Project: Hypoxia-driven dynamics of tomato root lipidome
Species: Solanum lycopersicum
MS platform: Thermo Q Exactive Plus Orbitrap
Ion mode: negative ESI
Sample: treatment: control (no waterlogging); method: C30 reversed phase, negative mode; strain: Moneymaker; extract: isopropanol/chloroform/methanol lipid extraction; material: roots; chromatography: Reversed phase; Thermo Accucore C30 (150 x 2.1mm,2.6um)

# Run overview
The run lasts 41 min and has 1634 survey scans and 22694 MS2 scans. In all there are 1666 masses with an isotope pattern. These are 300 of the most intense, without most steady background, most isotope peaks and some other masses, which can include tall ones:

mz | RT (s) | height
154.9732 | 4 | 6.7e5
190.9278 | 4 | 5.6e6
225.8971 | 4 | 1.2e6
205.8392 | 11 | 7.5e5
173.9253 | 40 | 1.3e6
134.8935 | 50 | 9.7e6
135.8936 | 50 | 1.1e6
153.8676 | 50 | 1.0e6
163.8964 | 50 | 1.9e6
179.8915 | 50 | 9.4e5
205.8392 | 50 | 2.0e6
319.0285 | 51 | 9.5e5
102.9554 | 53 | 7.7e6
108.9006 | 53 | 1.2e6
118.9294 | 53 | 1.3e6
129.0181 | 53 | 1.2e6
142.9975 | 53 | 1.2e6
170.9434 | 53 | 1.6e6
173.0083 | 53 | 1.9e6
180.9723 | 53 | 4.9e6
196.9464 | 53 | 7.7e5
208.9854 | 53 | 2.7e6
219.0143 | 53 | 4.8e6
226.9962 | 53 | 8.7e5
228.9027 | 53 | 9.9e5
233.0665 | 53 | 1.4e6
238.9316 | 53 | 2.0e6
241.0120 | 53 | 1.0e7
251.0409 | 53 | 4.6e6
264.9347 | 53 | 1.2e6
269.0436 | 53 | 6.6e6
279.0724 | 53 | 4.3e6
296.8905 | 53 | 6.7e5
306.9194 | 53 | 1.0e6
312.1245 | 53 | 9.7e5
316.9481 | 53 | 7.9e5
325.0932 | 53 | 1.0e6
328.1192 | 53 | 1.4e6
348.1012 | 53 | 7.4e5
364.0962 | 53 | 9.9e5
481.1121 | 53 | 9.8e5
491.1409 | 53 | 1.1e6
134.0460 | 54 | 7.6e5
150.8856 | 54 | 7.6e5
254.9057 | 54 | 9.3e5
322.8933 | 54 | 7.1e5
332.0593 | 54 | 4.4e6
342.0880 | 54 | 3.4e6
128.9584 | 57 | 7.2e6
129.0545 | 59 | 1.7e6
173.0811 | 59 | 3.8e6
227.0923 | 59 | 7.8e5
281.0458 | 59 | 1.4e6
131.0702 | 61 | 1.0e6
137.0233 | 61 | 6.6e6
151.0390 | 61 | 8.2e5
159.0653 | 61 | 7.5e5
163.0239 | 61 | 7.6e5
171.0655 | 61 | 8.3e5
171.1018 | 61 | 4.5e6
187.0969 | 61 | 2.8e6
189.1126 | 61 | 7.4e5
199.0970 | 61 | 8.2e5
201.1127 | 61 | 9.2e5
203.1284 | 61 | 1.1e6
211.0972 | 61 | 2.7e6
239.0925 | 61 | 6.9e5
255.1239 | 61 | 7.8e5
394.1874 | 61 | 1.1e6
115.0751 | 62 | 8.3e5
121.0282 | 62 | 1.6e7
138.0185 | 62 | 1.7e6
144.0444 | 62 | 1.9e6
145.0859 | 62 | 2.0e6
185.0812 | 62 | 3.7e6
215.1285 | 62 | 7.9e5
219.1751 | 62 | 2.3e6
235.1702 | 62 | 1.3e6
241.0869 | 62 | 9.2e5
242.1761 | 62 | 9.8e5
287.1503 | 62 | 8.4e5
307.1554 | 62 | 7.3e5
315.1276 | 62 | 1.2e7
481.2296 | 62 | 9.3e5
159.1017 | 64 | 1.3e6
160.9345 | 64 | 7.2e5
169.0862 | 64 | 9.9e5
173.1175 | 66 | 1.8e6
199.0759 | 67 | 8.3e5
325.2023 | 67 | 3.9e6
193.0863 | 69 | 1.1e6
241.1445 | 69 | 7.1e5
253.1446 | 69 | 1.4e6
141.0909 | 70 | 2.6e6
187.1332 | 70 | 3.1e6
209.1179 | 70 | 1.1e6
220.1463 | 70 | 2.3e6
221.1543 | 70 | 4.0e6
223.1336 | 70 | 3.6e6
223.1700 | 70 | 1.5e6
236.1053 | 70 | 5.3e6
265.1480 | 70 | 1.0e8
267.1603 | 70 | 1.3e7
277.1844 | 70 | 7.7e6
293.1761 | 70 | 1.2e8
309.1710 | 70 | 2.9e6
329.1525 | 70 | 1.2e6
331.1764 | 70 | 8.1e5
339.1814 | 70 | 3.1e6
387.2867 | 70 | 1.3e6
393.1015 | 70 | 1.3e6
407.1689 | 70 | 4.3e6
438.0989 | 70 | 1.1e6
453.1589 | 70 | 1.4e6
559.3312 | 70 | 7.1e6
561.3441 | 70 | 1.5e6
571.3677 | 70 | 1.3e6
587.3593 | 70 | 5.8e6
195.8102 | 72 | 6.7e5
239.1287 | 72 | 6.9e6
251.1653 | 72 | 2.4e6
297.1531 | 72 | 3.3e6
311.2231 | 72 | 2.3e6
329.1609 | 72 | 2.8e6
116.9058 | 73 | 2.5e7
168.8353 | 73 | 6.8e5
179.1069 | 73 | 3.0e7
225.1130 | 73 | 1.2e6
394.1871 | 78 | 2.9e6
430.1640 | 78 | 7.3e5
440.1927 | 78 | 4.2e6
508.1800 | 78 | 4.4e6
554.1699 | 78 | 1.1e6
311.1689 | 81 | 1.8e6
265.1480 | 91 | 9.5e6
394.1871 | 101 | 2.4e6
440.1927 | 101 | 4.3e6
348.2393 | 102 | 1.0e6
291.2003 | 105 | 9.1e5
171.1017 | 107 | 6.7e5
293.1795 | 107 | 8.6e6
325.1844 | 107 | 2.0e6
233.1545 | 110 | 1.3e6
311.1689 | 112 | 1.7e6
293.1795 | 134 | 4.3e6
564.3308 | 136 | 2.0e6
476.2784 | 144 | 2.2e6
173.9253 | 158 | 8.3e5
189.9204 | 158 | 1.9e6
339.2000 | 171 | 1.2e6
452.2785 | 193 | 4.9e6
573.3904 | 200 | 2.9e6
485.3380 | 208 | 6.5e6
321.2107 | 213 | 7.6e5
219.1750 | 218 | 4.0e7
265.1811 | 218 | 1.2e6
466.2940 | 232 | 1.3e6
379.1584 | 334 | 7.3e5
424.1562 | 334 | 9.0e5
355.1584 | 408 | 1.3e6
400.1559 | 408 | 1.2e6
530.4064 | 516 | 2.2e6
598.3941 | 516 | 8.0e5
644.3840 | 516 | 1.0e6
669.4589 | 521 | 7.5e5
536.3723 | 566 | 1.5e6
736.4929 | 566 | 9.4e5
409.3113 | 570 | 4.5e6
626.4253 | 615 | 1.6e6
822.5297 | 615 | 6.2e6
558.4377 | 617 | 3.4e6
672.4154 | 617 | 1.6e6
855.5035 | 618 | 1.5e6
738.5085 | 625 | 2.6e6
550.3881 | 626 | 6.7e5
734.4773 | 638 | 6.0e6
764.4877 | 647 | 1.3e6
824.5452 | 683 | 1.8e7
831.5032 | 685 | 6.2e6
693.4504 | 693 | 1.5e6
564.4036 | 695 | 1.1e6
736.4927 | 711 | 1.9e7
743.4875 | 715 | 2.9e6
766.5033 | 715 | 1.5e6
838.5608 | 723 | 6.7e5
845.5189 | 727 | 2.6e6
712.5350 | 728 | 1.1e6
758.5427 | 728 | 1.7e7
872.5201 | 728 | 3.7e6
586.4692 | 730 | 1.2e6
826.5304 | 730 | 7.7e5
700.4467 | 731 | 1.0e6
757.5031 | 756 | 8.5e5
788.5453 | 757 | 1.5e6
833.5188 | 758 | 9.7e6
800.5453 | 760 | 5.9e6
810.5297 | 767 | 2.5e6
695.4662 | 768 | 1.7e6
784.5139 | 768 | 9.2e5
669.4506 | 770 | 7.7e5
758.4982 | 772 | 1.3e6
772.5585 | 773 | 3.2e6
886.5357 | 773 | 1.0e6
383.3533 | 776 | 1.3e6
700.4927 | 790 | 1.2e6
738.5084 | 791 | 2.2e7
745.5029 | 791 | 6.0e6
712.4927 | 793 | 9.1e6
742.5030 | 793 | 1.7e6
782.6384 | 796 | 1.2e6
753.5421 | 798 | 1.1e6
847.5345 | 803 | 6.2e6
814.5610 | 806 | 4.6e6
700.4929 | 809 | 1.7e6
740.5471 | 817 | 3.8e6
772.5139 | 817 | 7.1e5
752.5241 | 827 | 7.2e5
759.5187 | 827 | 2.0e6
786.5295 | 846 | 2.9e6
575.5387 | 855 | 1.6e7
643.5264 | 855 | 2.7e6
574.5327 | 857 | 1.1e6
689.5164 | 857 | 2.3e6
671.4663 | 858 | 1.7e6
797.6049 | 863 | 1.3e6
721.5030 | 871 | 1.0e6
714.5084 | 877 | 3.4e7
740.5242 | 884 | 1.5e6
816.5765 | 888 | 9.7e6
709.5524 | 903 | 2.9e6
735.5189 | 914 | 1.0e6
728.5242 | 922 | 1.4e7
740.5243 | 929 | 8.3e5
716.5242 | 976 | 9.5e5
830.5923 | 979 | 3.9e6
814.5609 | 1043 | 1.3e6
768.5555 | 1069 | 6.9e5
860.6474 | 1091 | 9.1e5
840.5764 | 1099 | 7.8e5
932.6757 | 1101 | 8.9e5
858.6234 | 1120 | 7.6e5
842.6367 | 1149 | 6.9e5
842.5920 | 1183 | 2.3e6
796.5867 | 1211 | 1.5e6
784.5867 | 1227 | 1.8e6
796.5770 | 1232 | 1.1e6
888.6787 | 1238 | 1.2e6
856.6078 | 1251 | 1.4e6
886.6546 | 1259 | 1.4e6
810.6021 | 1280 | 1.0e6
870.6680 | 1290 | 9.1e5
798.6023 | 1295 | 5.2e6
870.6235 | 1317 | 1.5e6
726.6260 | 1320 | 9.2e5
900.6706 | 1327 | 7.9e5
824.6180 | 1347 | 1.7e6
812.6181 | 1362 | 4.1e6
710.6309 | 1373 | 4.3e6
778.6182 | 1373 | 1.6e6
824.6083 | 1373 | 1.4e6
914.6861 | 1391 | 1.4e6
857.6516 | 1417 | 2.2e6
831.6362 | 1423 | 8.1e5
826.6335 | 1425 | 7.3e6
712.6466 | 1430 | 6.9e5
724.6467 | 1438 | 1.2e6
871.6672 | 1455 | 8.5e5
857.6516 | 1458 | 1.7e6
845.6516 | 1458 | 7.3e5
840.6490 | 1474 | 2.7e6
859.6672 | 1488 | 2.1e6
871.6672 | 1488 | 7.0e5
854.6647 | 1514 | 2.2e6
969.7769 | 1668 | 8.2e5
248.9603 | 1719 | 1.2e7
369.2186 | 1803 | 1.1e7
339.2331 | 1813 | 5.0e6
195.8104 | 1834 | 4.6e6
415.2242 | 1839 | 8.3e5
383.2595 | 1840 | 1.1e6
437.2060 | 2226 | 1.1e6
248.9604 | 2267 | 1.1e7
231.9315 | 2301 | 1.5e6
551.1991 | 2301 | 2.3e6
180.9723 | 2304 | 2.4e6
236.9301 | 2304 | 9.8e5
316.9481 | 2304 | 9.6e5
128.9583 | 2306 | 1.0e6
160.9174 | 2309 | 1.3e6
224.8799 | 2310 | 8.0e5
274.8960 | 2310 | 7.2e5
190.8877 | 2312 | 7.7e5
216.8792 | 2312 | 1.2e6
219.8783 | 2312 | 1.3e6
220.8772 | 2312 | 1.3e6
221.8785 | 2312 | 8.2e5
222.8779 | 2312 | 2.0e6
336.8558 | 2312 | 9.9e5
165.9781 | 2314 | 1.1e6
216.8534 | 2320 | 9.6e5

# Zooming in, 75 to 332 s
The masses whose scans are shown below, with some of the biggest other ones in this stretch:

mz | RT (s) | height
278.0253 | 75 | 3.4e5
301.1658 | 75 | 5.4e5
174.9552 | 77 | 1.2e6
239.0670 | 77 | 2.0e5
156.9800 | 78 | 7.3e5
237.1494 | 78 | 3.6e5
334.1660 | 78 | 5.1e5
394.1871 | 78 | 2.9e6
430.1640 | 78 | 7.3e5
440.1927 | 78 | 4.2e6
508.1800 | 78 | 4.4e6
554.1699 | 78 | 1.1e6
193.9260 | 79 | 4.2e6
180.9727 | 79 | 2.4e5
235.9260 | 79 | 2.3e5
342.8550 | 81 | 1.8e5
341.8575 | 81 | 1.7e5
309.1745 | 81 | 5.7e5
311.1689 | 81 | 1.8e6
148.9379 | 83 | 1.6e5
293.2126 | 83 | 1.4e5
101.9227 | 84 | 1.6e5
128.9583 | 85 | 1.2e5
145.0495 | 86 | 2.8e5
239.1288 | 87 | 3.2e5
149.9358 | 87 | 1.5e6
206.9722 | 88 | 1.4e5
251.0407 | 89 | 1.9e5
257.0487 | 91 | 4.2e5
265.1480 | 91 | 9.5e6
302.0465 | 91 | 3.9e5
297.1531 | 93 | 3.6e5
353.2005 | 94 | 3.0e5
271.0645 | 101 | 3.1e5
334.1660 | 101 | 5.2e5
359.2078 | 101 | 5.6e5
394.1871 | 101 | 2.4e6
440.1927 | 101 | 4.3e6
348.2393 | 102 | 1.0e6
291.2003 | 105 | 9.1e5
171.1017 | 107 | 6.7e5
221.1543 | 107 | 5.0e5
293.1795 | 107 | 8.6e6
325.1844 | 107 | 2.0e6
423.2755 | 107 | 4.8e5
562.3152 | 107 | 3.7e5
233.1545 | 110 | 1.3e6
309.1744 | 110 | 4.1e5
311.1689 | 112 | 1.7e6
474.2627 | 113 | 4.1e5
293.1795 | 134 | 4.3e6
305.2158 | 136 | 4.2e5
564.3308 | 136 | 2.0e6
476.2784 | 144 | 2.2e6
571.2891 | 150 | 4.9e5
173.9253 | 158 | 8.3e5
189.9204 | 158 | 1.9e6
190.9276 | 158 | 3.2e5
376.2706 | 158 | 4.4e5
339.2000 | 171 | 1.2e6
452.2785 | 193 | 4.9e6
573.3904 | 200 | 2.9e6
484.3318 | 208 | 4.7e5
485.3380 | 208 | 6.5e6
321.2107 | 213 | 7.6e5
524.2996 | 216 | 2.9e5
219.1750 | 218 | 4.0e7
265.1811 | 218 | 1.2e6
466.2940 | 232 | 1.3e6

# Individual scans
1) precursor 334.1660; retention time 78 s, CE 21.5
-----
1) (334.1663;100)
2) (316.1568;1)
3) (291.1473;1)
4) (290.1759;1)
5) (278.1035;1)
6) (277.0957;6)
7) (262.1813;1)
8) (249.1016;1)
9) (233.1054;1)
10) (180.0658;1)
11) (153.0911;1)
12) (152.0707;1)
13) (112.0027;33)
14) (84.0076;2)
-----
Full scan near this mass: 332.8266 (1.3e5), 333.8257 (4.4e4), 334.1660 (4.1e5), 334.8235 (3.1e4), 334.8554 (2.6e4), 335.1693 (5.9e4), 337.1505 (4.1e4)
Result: Best ion formula, uncertain: C18H24NO5-.

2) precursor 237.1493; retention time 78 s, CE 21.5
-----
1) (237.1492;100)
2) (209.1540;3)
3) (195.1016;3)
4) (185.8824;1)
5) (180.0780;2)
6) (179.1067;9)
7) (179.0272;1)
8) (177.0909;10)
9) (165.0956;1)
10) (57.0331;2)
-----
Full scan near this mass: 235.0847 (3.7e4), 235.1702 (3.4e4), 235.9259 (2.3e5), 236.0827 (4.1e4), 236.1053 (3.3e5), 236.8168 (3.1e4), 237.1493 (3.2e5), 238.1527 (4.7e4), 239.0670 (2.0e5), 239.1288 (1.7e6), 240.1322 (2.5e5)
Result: Composition C14H21O3-; not identified further. This scan alone may not settle the call.

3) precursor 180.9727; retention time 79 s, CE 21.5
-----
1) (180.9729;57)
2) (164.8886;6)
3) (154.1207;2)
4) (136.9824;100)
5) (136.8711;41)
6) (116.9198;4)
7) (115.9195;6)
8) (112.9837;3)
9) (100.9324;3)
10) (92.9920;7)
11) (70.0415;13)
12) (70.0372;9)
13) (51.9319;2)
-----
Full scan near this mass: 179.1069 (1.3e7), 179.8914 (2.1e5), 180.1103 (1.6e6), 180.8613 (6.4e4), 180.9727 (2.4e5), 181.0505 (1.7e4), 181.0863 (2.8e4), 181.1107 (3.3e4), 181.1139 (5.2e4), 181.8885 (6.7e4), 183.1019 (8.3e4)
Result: Likely inorganic or metal-containing ion. Estimated probability 0.80.

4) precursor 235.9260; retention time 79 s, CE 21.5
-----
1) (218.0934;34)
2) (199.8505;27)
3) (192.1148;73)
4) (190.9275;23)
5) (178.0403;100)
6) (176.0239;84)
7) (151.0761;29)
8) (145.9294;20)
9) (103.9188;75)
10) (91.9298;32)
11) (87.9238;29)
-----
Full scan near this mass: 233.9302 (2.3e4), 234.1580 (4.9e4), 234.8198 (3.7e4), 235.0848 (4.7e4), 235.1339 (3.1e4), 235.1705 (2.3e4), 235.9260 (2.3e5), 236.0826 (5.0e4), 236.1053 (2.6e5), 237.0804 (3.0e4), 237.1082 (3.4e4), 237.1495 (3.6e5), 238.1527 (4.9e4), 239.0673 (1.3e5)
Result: Likely inorganic or metal-containing ion. This scan alone may not settle the call. Estimated probability 0.78. The spectrum may be mixed.

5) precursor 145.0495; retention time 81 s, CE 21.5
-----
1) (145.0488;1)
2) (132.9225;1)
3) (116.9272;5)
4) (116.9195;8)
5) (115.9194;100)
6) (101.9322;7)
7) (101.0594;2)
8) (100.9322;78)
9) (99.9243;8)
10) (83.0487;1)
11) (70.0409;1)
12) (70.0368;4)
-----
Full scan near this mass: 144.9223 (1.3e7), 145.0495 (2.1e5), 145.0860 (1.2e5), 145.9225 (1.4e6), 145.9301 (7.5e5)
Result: Likely inorganic or metal-containing ion. Estimated probability 0.80. The spectrum may be mixed.

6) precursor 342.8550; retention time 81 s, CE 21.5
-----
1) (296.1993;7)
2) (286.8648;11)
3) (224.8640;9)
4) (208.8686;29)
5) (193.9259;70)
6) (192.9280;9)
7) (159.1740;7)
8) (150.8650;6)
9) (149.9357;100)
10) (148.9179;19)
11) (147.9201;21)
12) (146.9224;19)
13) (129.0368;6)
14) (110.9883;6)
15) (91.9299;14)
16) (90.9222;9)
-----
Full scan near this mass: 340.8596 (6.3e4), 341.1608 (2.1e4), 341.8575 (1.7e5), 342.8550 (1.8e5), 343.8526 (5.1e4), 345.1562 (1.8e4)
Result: Likely inorganic or metal-containing ion. Estimated probability 0.80.

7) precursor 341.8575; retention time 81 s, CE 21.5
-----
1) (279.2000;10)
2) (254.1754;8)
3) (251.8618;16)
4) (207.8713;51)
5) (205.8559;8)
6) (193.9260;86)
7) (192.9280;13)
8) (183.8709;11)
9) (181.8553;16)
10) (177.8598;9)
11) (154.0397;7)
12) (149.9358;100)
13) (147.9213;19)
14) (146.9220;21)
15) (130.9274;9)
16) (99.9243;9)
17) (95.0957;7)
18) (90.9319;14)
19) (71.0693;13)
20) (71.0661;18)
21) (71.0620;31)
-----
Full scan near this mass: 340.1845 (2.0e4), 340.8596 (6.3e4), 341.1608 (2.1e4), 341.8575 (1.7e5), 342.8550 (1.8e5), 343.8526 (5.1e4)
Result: Likely inorganic or metal-containing ion. Estimated probability 0.80.

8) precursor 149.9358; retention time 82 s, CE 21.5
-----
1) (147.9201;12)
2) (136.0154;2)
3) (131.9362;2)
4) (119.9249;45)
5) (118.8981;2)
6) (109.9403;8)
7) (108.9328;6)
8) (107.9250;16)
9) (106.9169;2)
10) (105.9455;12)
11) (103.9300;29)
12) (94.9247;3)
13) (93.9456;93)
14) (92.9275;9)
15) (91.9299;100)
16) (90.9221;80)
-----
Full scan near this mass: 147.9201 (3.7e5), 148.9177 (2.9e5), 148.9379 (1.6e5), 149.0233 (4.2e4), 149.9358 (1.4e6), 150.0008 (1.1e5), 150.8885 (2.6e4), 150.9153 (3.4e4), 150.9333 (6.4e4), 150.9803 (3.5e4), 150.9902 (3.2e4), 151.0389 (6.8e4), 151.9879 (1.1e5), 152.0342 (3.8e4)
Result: Likely inorganic or metal-containing ion. Estimated probability 0.80.

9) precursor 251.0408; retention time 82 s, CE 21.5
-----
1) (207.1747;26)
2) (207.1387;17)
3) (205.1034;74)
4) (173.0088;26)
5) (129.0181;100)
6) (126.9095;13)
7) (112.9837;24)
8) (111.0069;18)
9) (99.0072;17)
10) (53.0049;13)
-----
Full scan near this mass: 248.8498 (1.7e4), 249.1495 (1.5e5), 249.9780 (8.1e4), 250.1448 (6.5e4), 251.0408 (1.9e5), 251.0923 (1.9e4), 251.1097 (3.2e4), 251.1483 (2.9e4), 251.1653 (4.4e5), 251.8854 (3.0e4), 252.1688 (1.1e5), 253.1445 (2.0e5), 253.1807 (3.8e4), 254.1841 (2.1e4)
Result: Composition C8H11O9-; not identified further. The spectrum may be mixed.

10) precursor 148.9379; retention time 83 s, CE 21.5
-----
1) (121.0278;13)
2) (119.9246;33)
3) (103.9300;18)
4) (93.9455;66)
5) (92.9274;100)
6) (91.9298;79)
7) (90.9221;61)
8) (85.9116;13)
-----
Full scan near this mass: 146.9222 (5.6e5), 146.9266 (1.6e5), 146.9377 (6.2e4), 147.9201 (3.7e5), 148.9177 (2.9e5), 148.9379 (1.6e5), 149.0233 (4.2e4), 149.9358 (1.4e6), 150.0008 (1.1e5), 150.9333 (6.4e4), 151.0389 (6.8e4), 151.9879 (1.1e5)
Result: Likely inorganic or metal-containing ion. Estimated probability 0.80. The spectrum may be mixed.

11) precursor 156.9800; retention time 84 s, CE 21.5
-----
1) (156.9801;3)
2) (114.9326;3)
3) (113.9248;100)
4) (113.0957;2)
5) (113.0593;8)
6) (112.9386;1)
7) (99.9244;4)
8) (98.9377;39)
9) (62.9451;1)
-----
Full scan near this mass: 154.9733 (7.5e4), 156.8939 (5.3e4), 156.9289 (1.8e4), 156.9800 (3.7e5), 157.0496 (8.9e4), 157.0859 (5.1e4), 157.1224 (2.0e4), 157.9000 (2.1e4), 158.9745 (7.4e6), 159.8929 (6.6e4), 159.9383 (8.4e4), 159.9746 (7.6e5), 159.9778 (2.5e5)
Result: Likely inorganic or metal-containing ion. Estimated probability 0.80.

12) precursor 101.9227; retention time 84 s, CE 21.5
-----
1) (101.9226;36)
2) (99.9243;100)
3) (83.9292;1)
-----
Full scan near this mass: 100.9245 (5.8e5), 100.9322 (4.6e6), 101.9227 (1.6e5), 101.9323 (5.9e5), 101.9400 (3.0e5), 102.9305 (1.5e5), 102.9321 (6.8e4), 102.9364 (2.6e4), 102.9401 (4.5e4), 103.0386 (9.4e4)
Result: Likely inorganic or metal-containing ion. This scan alone may not settle the call. Estimated probability 0.78. The spectrum may be mixed.

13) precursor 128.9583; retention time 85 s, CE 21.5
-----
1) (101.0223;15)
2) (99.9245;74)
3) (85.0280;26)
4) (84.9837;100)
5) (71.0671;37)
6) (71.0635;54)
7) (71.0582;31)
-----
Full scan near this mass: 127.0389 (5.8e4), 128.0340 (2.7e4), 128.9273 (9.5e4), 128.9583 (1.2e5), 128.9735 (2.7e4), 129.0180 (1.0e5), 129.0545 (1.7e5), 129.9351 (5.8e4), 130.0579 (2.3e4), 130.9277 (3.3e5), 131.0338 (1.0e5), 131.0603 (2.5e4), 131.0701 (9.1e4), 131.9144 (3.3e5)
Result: Likely inorganic or metal-containing ion. This scan alone may not settle the call. Estimated probability 0.78. The spectrum may be mixed.

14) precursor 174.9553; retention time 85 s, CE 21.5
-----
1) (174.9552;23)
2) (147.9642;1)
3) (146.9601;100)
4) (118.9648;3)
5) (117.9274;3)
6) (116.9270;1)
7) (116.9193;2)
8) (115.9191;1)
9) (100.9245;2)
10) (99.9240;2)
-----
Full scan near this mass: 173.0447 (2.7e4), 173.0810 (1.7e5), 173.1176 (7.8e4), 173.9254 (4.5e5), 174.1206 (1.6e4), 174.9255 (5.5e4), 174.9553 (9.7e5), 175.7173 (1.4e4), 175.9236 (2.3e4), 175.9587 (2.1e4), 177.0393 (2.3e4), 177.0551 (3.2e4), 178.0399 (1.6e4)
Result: Likely inorganic or metal-containing ion. Estimated probability 0.80.

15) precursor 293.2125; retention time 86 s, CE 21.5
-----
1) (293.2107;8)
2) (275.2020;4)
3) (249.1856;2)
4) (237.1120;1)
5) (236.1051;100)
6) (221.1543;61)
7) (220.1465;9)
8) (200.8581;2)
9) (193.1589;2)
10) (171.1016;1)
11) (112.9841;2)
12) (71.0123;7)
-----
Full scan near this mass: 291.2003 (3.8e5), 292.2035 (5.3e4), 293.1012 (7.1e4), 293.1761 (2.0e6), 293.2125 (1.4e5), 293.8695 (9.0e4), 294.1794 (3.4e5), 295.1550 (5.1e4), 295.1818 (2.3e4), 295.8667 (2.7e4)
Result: Composition C18H29O3-; not identified further. This scan alone may not settle the call. The spectrum may be mixed.

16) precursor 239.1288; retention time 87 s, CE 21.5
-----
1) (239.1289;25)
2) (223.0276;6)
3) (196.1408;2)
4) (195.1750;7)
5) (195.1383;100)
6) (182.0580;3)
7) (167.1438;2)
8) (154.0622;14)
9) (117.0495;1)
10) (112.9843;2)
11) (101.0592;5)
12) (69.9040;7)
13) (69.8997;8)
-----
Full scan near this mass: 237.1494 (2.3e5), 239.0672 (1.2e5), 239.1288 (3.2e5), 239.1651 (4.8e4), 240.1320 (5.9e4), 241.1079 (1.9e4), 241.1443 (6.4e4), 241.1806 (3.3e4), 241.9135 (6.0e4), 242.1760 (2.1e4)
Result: Likely formula C13H20O4 ([M-H]-, ion C13H19O4-). This scan alone may not settle the call. Estimated probability 0.78.
Peak assignments: 195.1383: C12H19O2- loss of CO2; 239.1289: C13H19O4- (precursor)

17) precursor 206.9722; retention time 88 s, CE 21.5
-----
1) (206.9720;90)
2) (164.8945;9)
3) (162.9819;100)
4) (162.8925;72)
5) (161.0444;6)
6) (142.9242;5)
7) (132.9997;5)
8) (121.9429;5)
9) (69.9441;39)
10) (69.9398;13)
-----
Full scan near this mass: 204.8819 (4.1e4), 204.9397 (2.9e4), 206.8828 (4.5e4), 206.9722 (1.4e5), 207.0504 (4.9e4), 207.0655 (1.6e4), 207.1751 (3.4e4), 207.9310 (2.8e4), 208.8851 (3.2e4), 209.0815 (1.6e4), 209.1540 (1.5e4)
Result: Likely inorganic or metal-containing ion. Estimated probability 0.80. The spectrum may be mixed.

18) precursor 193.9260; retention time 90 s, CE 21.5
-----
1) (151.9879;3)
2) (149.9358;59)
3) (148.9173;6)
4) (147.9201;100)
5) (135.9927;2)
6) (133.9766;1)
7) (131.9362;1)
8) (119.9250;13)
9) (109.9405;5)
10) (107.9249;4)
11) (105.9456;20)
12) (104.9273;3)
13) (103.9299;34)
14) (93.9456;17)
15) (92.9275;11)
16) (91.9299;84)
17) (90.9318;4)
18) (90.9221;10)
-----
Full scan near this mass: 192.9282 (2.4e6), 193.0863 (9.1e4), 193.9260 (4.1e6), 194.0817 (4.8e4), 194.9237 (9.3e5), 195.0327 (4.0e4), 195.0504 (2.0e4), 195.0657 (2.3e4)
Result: Likely inorganic or metal-containing ion. Estimated probability 0.80.

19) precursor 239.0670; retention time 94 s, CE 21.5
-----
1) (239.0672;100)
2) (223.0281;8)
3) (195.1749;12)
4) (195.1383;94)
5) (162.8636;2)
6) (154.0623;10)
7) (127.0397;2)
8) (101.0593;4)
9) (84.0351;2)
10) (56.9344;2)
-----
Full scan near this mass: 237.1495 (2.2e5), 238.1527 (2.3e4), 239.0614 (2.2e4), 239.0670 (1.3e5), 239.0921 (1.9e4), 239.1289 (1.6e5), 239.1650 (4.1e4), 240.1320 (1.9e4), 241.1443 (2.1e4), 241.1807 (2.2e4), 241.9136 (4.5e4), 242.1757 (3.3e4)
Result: Composition C10H11N2O5-; not identified further. This scan alone may not settle the call. The spectrum may be mixed.

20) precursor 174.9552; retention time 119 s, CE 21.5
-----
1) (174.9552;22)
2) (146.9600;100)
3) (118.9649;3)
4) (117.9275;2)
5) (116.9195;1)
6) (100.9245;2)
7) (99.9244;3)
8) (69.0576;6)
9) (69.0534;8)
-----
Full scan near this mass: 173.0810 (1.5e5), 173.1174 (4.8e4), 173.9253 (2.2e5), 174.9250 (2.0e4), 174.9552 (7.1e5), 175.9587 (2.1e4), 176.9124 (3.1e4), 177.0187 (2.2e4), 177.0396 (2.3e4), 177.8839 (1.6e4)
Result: Likely inorganic or metal-containing ion. This scan alone may not settle the call. Estimated probability 0.78.

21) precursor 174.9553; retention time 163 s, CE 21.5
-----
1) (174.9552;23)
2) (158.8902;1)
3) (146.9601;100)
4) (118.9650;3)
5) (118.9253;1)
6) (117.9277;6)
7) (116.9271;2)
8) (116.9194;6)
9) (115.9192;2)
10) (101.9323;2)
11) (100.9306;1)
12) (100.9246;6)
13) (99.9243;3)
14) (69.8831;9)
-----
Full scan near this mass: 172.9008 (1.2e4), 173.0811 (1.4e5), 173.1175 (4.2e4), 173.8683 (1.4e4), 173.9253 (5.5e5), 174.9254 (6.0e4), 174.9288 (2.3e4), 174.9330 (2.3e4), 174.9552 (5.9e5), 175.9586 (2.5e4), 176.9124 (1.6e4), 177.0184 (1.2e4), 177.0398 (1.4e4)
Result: Likely inorganic or metal-containing ion. Estimated probability 0.80.

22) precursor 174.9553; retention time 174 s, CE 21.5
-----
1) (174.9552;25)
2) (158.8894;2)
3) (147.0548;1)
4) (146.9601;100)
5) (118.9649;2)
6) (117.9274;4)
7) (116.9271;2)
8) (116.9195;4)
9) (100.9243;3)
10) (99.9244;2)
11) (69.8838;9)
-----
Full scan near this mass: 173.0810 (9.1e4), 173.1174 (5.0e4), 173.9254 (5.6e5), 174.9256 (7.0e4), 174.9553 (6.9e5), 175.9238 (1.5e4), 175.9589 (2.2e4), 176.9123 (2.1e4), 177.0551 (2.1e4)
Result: Likely inorganic or metal-containing ion. Estimated probability 0.80.

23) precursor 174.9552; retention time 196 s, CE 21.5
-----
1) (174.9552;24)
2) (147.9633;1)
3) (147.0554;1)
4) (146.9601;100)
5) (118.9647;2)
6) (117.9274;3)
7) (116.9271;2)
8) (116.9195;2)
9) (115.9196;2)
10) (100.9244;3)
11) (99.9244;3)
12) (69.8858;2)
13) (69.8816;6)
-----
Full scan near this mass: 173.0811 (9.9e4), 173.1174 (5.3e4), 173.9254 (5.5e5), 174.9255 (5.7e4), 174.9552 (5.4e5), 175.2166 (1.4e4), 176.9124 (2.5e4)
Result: Likely inorganic or metal-containing ion. Estimated probability 0.80.

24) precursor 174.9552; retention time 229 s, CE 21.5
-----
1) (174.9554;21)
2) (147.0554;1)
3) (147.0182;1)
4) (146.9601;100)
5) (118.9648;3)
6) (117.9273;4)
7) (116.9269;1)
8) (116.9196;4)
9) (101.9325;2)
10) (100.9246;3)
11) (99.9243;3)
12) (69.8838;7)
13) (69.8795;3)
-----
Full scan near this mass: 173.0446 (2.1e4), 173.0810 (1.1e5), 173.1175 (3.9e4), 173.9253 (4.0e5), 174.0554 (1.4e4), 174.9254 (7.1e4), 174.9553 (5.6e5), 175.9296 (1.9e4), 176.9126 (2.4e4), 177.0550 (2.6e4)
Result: Likely inorganic or metal-containing ion. Estimated probability 0.80.

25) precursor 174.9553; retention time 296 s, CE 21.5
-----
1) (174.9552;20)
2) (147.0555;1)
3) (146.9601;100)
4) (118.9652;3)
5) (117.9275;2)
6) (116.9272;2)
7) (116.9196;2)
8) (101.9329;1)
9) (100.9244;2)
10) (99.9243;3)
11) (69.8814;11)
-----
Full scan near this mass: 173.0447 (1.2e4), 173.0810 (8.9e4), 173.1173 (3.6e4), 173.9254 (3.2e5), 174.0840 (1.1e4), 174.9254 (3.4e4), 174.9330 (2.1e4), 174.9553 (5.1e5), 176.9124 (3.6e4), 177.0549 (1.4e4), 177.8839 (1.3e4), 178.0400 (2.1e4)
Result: Likely inorganic or metal-containing ion. This scan alone may not settle the call. Estimated probability 0.78.

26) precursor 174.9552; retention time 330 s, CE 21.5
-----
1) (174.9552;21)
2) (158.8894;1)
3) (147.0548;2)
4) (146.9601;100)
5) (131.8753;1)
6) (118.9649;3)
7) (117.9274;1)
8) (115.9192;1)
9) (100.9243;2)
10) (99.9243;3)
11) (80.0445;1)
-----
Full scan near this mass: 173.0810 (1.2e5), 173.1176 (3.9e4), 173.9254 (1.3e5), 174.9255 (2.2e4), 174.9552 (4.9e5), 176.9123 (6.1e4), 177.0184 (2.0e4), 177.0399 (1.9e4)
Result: Likely inorganic or metal-containing ion. Estimated probability 0.80.

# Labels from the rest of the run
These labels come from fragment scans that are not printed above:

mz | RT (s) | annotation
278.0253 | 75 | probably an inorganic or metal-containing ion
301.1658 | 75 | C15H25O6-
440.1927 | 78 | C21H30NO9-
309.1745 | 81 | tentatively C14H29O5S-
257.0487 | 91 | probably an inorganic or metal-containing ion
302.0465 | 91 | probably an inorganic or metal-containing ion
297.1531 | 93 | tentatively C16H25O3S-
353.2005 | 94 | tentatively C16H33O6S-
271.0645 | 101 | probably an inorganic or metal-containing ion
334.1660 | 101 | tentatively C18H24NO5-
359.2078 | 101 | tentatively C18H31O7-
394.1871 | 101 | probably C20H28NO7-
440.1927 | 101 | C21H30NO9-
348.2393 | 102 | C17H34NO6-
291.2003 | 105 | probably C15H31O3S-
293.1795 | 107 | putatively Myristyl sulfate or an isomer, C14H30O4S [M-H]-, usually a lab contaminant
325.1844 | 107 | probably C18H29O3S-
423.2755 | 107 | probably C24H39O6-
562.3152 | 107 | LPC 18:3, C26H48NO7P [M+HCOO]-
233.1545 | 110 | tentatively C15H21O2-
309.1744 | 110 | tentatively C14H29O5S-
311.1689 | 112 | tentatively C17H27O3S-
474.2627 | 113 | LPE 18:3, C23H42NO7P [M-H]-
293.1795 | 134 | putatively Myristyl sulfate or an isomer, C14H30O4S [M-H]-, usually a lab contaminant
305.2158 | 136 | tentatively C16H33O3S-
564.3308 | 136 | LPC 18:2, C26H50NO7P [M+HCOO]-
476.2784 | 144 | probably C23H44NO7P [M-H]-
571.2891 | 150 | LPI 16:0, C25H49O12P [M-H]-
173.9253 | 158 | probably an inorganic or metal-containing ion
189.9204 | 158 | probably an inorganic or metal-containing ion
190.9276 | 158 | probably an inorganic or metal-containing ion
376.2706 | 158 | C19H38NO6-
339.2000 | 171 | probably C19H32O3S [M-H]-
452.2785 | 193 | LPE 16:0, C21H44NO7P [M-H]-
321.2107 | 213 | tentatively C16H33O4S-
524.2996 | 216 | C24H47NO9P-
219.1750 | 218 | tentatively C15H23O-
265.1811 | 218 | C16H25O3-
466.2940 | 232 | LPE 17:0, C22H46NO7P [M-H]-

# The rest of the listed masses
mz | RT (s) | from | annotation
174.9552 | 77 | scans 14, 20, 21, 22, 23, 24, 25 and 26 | probably an inorganic or metal-containing ion
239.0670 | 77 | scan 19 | probably C10H11N2O5- (the spectrum may be mixed)
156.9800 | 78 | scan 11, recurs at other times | probably an inorganic or metal-containing ion (perhaps background, or a peak's tail)
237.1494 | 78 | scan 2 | probably C14H21O3-
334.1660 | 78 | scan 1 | tentatively C18H24NO5-
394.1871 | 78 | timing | probably [M-H]- of the molecule that gives 440.1927 (C20H29NO7)
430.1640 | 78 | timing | probably [M+Cl]- of the molecule that gives 440.1927 (C20H29NO7)
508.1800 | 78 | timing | probably [M+HCOO+HCOONa]- of the molecule that gives 440.1927 (C20H29NO7)
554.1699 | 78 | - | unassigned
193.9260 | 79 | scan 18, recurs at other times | probably an inorganic or metal-containing ion (perhaps background, or a peak's tail)
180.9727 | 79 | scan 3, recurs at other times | probably an inorganic or metal-containing ion (perhaps background, or a peak's tail)
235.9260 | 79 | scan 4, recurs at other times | probably an inorganic or metal-containing ion (perhaps background, or a peak's tail)
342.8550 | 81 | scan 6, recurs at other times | probably an inorganic or metal-containing ion (perhaps background, or a peak's tail)
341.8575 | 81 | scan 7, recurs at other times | probably an inorganic or metal-containing ion (perhaps background, or a peak's tail)
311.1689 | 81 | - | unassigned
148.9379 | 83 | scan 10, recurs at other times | probably an inorganic or metal-containing ion (perhaps background, or a peak's tail)
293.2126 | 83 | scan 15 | probably C18H29O3- (the spectrum may be mixed)
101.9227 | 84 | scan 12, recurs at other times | probably an inorganic or metal-containing ion (perhaps background, or a peak's tail)
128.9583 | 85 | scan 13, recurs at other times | probably an inorganic or metal-containing ion (perhaps background, or a peak's tail)
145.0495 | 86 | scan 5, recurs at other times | probably an inorganic or metal-containing ion (perhaps background, or a peak's tail)
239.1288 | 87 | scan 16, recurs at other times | probably C13H20O4 [M-H]- (perhaps background, or a peak's tail)
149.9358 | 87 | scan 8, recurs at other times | probably an inorganic or metal-containing ion (perhaps background, or a peak's tail)
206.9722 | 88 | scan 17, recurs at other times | probably an inorganic or metal-containing ion (perhaps background, or a peak's tail)
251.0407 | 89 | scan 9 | probably C8H11O9- (the spectrum may be mixed)
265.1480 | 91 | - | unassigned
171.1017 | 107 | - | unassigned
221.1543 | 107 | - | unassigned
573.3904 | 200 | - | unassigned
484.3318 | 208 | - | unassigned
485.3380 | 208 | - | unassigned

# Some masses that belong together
- At 78 s, 4 masses probably come from one molecule, C20H29NO7: 440.1927 [M+HCOO]-, 394.1871 [M-H]-, 430.1640 [M+Cl]- and 508.1800 [M+HCOO+HCOONa]-.